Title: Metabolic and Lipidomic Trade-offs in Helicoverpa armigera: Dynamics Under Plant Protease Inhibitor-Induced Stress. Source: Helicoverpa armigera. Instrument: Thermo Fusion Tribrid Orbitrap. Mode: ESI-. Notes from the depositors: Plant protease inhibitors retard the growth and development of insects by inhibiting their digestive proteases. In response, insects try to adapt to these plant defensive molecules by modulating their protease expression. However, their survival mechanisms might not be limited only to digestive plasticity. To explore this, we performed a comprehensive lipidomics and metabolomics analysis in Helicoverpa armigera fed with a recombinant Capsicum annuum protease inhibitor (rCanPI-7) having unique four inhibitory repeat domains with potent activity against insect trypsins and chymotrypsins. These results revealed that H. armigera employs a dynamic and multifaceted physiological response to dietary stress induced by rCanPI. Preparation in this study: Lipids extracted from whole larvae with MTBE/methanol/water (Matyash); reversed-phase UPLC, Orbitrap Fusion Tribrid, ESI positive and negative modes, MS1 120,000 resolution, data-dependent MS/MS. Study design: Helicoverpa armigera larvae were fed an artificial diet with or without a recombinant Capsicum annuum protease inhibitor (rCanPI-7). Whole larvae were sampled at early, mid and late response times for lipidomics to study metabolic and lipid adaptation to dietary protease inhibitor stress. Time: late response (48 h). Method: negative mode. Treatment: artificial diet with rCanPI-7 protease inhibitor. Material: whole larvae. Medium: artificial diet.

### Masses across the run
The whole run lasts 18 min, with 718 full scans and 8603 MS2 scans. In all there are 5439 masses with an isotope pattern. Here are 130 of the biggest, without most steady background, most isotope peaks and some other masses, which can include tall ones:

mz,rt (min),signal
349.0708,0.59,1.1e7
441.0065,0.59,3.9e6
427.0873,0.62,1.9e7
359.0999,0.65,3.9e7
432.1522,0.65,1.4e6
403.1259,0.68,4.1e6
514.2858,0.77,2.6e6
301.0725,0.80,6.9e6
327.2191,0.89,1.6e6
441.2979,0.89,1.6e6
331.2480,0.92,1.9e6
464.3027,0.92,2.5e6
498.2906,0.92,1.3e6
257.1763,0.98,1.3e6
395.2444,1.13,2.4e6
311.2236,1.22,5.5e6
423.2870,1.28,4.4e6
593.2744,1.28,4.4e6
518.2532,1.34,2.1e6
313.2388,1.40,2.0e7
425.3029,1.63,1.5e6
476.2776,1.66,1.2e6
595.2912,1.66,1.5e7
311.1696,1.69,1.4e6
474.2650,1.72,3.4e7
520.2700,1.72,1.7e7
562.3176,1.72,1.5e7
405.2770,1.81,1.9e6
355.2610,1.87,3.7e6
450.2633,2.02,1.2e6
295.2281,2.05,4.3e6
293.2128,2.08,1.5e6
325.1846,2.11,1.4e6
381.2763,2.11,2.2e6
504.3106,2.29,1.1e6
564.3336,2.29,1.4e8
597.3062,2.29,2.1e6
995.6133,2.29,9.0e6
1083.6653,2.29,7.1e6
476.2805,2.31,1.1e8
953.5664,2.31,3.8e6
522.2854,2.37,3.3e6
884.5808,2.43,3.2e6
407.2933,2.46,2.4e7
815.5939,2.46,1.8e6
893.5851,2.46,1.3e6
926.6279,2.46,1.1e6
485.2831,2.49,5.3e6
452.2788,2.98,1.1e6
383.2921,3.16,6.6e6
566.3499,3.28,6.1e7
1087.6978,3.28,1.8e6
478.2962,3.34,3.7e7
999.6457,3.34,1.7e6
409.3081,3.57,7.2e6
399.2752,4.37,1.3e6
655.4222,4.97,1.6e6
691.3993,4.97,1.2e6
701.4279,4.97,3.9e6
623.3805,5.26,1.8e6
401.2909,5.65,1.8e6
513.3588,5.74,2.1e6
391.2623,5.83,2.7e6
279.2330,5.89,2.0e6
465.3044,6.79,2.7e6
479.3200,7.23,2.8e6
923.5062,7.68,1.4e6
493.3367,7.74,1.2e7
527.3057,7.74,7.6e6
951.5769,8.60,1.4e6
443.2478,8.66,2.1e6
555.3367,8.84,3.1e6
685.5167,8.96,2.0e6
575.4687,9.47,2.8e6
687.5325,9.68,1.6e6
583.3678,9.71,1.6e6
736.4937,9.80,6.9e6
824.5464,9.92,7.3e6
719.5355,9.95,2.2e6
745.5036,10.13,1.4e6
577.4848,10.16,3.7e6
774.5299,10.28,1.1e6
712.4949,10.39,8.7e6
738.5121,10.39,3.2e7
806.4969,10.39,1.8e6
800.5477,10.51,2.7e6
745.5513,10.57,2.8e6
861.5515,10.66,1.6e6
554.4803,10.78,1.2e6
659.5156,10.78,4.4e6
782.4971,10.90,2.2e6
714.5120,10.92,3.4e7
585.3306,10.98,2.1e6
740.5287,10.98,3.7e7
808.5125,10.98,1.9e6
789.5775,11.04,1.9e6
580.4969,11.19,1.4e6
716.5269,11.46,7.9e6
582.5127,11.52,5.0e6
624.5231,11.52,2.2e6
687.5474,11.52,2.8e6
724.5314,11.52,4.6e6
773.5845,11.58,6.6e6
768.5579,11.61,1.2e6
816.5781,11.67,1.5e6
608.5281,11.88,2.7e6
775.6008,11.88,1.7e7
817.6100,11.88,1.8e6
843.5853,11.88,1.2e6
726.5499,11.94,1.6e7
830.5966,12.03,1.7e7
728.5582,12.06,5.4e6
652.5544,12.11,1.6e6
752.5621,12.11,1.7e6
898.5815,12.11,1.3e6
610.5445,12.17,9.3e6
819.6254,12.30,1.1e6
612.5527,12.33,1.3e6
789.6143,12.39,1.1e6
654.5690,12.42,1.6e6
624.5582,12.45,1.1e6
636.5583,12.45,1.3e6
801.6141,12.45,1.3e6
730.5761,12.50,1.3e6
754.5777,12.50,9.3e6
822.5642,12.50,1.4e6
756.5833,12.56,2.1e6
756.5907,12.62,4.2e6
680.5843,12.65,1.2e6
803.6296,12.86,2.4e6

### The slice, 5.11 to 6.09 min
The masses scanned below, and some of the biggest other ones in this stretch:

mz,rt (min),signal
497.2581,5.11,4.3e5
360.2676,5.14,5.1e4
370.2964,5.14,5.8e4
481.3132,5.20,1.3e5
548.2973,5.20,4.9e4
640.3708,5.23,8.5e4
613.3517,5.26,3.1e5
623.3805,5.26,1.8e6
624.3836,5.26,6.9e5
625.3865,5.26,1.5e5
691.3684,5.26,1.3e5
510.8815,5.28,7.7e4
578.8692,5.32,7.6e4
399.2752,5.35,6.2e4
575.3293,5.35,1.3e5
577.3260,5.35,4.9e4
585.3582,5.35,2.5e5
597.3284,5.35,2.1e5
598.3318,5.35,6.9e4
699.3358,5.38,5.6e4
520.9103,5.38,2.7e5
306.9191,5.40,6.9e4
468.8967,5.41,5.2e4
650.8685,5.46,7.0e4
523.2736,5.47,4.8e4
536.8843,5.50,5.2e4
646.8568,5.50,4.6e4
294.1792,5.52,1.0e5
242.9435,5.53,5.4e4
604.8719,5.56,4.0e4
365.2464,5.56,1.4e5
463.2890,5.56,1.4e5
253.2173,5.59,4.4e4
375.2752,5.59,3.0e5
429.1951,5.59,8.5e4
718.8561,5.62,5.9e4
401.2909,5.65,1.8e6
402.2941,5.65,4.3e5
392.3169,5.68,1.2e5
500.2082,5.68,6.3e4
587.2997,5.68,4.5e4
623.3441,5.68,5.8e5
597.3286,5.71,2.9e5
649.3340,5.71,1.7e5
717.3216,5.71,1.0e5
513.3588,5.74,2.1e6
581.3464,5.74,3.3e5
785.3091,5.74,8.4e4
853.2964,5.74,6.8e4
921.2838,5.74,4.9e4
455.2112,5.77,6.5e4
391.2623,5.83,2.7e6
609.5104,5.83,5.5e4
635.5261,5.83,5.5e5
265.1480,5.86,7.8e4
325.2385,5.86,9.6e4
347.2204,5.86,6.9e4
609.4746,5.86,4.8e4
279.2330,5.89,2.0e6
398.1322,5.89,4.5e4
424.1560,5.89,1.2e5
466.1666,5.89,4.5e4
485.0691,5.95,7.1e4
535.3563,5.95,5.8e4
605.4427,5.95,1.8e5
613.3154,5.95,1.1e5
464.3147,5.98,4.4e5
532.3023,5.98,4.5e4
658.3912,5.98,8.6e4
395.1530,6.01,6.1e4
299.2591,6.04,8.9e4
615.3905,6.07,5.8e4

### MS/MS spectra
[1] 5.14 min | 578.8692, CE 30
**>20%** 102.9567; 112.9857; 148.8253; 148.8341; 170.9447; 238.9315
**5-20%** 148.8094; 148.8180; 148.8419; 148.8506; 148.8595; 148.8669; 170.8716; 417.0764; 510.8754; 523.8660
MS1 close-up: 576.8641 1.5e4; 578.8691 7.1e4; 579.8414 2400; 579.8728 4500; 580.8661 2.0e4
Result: Reads as inorganic or metal-containing ion.

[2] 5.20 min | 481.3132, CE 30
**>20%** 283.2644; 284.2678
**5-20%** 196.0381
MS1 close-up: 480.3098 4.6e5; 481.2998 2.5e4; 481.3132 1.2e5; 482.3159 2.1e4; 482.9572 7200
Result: Ion formula probably C23H47NO7P-. The selected precursor is its M+1 isotope peak.

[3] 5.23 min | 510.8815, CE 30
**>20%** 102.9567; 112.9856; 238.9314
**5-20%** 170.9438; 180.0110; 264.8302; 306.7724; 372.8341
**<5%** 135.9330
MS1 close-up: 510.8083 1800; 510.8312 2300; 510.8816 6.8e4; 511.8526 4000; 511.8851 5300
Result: Reads as inorganic or metal-containing ion.

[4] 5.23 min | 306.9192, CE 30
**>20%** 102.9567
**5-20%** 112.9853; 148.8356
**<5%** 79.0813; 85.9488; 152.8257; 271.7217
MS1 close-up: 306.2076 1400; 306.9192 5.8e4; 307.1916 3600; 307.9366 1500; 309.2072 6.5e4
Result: Reads as inorganic or metal-containing ion.

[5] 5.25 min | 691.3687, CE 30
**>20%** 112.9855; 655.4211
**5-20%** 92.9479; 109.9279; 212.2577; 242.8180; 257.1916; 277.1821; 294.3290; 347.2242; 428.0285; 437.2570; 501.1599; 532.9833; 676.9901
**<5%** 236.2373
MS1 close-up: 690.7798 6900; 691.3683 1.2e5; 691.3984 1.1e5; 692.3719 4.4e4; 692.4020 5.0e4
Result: Ion formula probably C35H56NaO12-. Another ion of the same compound would help confirm this.
Peaks: 112.9855 C2H2NaO4- | 257.1916 C18H25O- | 277.1821 C17H25O3- | 347.2242 C21H31O4- | 437.2570 C24H37O7-

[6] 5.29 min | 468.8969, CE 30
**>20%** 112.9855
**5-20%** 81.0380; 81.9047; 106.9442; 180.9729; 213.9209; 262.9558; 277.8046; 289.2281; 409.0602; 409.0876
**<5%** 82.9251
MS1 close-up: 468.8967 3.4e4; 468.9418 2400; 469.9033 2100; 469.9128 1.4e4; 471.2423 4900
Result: Reads as inorganic or metal-containing ion.

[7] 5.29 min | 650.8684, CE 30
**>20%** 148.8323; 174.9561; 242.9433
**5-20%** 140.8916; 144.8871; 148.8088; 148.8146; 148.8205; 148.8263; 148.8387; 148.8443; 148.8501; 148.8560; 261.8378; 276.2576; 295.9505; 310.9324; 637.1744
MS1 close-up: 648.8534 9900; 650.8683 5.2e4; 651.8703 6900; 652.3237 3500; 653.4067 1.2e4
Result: Reads as inorganic or metal-containing ion.

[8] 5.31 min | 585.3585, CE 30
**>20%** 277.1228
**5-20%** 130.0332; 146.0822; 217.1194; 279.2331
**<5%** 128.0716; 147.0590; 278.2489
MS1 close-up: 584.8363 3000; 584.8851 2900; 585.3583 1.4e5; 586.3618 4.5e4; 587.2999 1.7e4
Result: Ion formula probably C30H53N2O7S-.
Peaks: 130.0332 C5H8NOS- | 146.0822 C6H12NO3- | 217.1194 C9H17N2O4- | 278.2489 C18H32NO- | 279.2331 C18H31O2-

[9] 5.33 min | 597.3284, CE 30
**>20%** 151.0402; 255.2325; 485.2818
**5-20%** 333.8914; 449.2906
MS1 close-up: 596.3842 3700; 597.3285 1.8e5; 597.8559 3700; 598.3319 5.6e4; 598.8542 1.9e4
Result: Ion formula probably C31H49O11-.
Peaks: 151.0402 C8H7O3- | 255.2325 C16H31O2- | 449.2906 C26H41O6-

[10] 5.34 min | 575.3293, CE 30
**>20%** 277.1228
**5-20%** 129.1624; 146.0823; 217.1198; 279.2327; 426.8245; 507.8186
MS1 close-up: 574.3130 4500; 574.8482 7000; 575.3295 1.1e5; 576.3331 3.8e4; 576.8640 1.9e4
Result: Ion C29H52ClN2O5S-, likely [M+Cl]- of C29H52N2O5S; structure open.
Candidates for C29H52N2O5S [M+Cl]-, with the chance of each: CCCCCC=CCC=CCCCCCCCC(=O)SCCNC(=O)CCNC(=O)C(O)C(C)(C)CO (in silico): 22% | something else: 78%
Peaks: 146.0823 C6H12NO3- | 217.1198 C9H17N2O4- | 279.2327 C18H31O2-

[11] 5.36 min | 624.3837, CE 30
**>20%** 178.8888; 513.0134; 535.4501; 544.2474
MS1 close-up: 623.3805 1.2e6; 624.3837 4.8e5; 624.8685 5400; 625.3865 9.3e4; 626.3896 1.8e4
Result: Ion formula probably C34H55O10-. The selected precursor is its M+1 isotope peak.

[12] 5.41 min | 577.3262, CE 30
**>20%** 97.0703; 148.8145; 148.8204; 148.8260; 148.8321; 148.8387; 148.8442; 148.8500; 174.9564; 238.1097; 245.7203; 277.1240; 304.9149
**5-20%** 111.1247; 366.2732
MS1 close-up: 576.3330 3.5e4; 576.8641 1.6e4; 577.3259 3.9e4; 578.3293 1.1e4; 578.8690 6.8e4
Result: Ion formula probably C29H52ClN2O5S-. The selected precursor is its M+2 isotope peak.

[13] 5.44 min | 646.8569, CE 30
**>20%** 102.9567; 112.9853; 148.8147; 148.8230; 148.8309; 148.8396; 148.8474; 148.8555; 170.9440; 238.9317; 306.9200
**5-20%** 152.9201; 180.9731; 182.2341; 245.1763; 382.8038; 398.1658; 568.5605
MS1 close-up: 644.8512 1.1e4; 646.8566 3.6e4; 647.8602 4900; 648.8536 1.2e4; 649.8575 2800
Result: Reads as inorganic or metal-containing ion.

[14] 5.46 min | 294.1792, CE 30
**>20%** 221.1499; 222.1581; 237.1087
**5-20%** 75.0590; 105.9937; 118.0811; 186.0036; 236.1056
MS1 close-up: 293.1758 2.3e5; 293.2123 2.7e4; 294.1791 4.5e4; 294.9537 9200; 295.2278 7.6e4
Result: Ion formula C17H25O4-; adduct and structure open. The selected precursor is its M+1 isotope peak.

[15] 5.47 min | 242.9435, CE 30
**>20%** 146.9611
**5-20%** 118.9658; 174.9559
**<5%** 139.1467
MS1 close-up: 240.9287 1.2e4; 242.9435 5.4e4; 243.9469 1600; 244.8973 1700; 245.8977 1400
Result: Reads as inorganic or metal-containing ion. This scan alone may not settle the call.

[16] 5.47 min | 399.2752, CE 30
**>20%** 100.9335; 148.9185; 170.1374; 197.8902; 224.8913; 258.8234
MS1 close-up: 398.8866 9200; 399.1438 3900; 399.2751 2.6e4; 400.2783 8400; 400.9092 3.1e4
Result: Ion formula probably C22H39O6-. Much of the strong signal is not assigned to this ion.

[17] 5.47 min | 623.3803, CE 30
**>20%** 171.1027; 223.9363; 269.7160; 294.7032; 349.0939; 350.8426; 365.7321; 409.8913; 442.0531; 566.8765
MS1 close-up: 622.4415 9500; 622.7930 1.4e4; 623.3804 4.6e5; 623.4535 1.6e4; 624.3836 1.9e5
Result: Ion formula probably C34H55O10-. This scan alone may not settle the call. Much of the strong signal is not assigned to this ion.

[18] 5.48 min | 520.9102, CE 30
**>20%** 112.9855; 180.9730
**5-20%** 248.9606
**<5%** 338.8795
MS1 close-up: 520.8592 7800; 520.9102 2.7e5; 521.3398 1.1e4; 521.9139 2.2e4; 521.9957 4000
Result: Reads as inorganic or metal-containing ion.

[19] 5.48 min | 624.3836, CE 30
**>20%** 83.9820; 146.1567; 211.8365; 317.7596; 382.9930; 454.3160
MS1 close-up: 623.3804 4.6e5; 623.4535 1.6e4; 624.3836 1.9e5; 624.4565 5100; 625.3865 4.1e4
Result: Ion formula probably C34H55O10-. The selected precursor is its M+1 isotope peak.

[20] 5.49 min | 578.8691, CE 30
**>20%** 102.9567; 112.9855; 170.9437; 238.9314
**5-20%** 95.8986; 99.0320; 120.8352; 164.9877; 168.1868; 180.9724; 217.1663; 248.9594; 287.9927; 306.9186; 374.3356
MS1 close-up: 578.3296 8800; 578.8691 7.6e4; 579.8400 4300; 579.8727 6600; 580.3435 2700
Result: Reads as inorganic or metal-containing ion.

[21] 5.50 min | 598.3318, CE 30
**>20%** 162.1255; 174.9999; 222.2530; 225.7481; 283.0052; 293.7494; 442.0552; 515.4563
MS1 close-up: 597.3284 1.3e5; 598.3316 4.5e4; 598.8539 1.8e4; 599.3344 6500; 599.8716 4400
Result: Ion formula probably C31H49O11-. The selected precursor is its M+1 isotope peak.

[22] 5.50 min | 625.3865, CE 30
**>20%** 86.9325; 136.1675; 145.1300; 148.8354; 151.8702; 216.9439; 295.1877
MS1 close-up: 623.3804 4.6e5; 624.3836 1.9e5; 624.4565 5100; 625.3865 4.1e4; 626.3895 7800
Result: Ion formula probably C34H55O10-. The selected precursor is its M+2 isotope peak.

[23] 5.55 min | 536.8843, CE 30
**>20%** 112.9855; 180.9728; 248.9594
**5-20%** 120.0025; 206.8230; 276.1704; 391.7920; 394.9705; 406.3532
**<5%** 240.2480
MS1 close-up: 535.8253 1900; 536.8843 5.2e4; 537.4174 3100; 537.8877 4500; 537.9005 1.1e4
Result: Reads as inorganic or metal-containing ion.

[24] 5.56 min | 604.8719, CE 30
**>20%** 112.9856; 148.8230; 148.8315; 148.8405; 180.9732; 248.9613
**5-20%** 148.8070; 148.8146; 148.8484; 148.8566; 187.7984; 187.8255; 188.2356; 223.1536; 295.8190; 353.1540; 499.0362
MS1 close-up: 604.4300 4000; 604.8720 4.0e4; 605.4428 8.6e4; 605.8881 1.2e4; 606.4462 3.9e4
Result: Reads as inorganic or metal-containing ion. The spectrum may be mixed.

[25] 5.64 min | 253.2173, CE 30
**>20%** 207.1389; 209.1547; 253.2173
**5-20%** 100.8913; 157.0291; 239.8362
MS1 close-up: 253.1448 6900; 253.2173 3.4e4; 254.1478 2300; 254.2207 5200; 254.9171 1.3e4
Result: Ion C16H29O2-, likely [M-H]- of C16H30O2; structure open.

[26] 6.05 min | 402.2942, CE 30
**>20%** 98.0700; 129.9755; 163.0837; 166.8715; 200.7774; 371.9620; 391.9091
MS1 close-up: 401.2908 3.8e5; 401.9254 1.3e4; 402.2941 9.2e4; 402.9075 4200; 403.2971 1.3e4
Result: Ion formula probably C22H41O6-. The selected precursor is its M+1 isotope peak.

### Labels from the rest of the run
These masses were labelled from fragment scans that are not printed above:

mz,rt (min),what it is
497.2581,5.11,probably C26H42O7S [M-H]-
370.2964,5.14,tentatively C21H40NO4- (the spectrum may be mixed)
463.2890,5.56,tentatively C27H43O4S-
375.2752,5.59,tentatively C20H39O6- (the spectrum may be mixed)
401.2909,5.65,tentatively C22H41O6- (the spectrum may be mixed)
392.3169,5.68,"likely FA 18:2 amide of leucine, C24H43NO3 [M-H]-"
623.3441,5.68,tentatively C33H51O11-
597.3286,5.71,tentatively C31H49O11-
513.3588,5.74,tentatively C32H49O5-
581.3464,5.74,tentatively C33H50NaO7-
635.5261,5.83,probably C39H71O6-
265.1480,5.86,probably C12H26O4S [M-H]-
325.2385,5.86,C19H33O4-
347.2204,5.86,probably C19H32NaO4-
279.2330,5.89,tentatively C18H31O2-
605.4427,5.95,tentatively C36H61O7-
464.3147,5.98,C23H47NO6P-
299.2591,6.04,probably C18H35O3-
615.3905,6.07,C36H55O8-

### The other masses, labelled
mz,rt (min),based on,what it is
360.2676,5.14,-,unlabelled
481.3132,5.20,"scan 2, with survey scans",probably an isotope peak of 480.3097
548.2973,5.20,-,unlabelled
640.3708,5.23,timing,probably [M+NO3]- of the molecule that gives 623.3805 (tentatively C33H54O8)
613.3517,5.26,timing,probably [M+Cl]- of the molecule that gives 623.3805 (tentatively C33H54O8)
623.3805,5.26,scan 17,"tentatively C34H55O10- (the spectrum may be mixed), which with 613.3517, 640.3708 and 691.3684 fits [M+HCOO]- of C33H54O8"
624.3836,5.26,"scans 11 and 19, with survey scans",probably an isotope peak of 623.3805
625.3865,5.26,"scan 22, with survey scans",probably an isotope peak of 623.3805
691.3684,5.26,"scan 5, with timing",probably [M+HCOO+HCOONa]- of the molecule that gives 623.3805 (tentatively C33H54O8)
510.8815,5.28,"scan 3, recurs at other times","probably an inorganic or metal-containing ion (perhaps background, or a peak's tail)"
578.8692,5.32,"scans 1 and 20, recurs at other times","probably an inorganic or metal-containing ion (perhaps background, or a peak's tail)"
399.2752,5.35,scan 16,tentatively C22H39O6- (the spectrum may be mixed)
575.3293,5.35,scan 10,probably C29H52N2O5S [M+Cl]-
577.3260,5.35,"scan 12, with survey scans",probably an isotope peak of 575.3293
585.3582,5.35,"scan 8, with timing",probably [M+HCOO]- of the molecule that gives 575.3293 (C29H52N2O5S)
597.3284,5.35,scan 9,tentatively C31H49O11-
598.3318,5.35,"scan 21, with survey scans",probably an isotope peak of 597.3284
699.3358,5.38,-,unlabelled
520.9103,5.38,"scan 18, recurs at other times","probably an inorganic or metal-containing ion (perhaps background, or a peak's tail)"
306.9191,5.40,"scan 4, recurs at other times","probably an inorganic or metal-containing ion (perhaps background, or a peak's tail)"
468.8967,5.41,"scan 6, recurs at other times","probably an inorganic or metal-containing ion (perhaps background, or a peak's tail)"
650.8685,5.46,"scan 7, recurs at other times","probably an inorganic or metal-containing ion (perhaps background, or a peak's tail)"
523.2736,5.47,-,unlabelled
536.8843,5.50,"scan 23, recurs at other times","probably an inorganic or metal-containing ion (perhaps background, or a peak's tail)"
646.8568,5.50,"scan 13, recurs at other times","probably an inorganic or metal-containing ion (perhaps background, or a peak's tail)"
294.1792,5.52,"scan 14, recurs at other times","perhaps an isotope peak of C17H25O4- (perhaps background, or a peak's tail)"
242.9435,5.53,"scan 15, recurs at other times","probably an inorganic or metal-containing ion (perhaps background, or a peak's tail)"
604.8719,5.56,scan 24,probably an inorganic or metal-containing ion
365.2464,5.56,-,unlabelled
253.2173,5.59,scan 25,probably C16H30O2 [M-H]-
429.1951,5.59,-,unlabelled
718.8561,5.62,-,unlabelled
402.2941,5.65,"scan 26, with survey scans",probably an isotope peak of 401.2909
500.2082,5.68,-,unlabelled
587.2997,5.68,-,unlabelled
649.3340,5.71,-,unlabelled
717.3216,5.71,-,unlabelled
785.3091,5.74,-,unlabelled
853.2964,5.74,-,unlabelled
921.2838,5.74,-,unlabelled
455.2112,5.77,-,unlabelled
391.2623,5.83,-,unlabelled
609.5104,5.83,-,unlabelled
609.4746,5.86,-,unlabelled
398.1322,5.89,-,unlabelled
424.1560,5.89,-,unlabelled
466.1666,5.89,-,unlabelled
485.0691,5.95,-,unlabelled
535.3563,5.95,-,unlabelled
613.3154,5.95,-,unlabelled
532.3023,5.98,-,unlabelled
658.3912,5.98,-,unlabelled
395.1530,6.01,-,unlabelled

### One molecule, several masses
- At 5.26 min, 4 masses probably come from one molecule, C33H54O8: 623.3805 [M+HCOO]-, 613.3517 [M+Cl]-, 640.3708 [M+NO3]- and 691.3684 [M+HCOO+HCOONa]-.
- At 5.35 min, 2 masses probably come from one molecule, C29H52N2O5S: 575.3293 [M+Cl]- and 585.3582 [M+HCOO]-.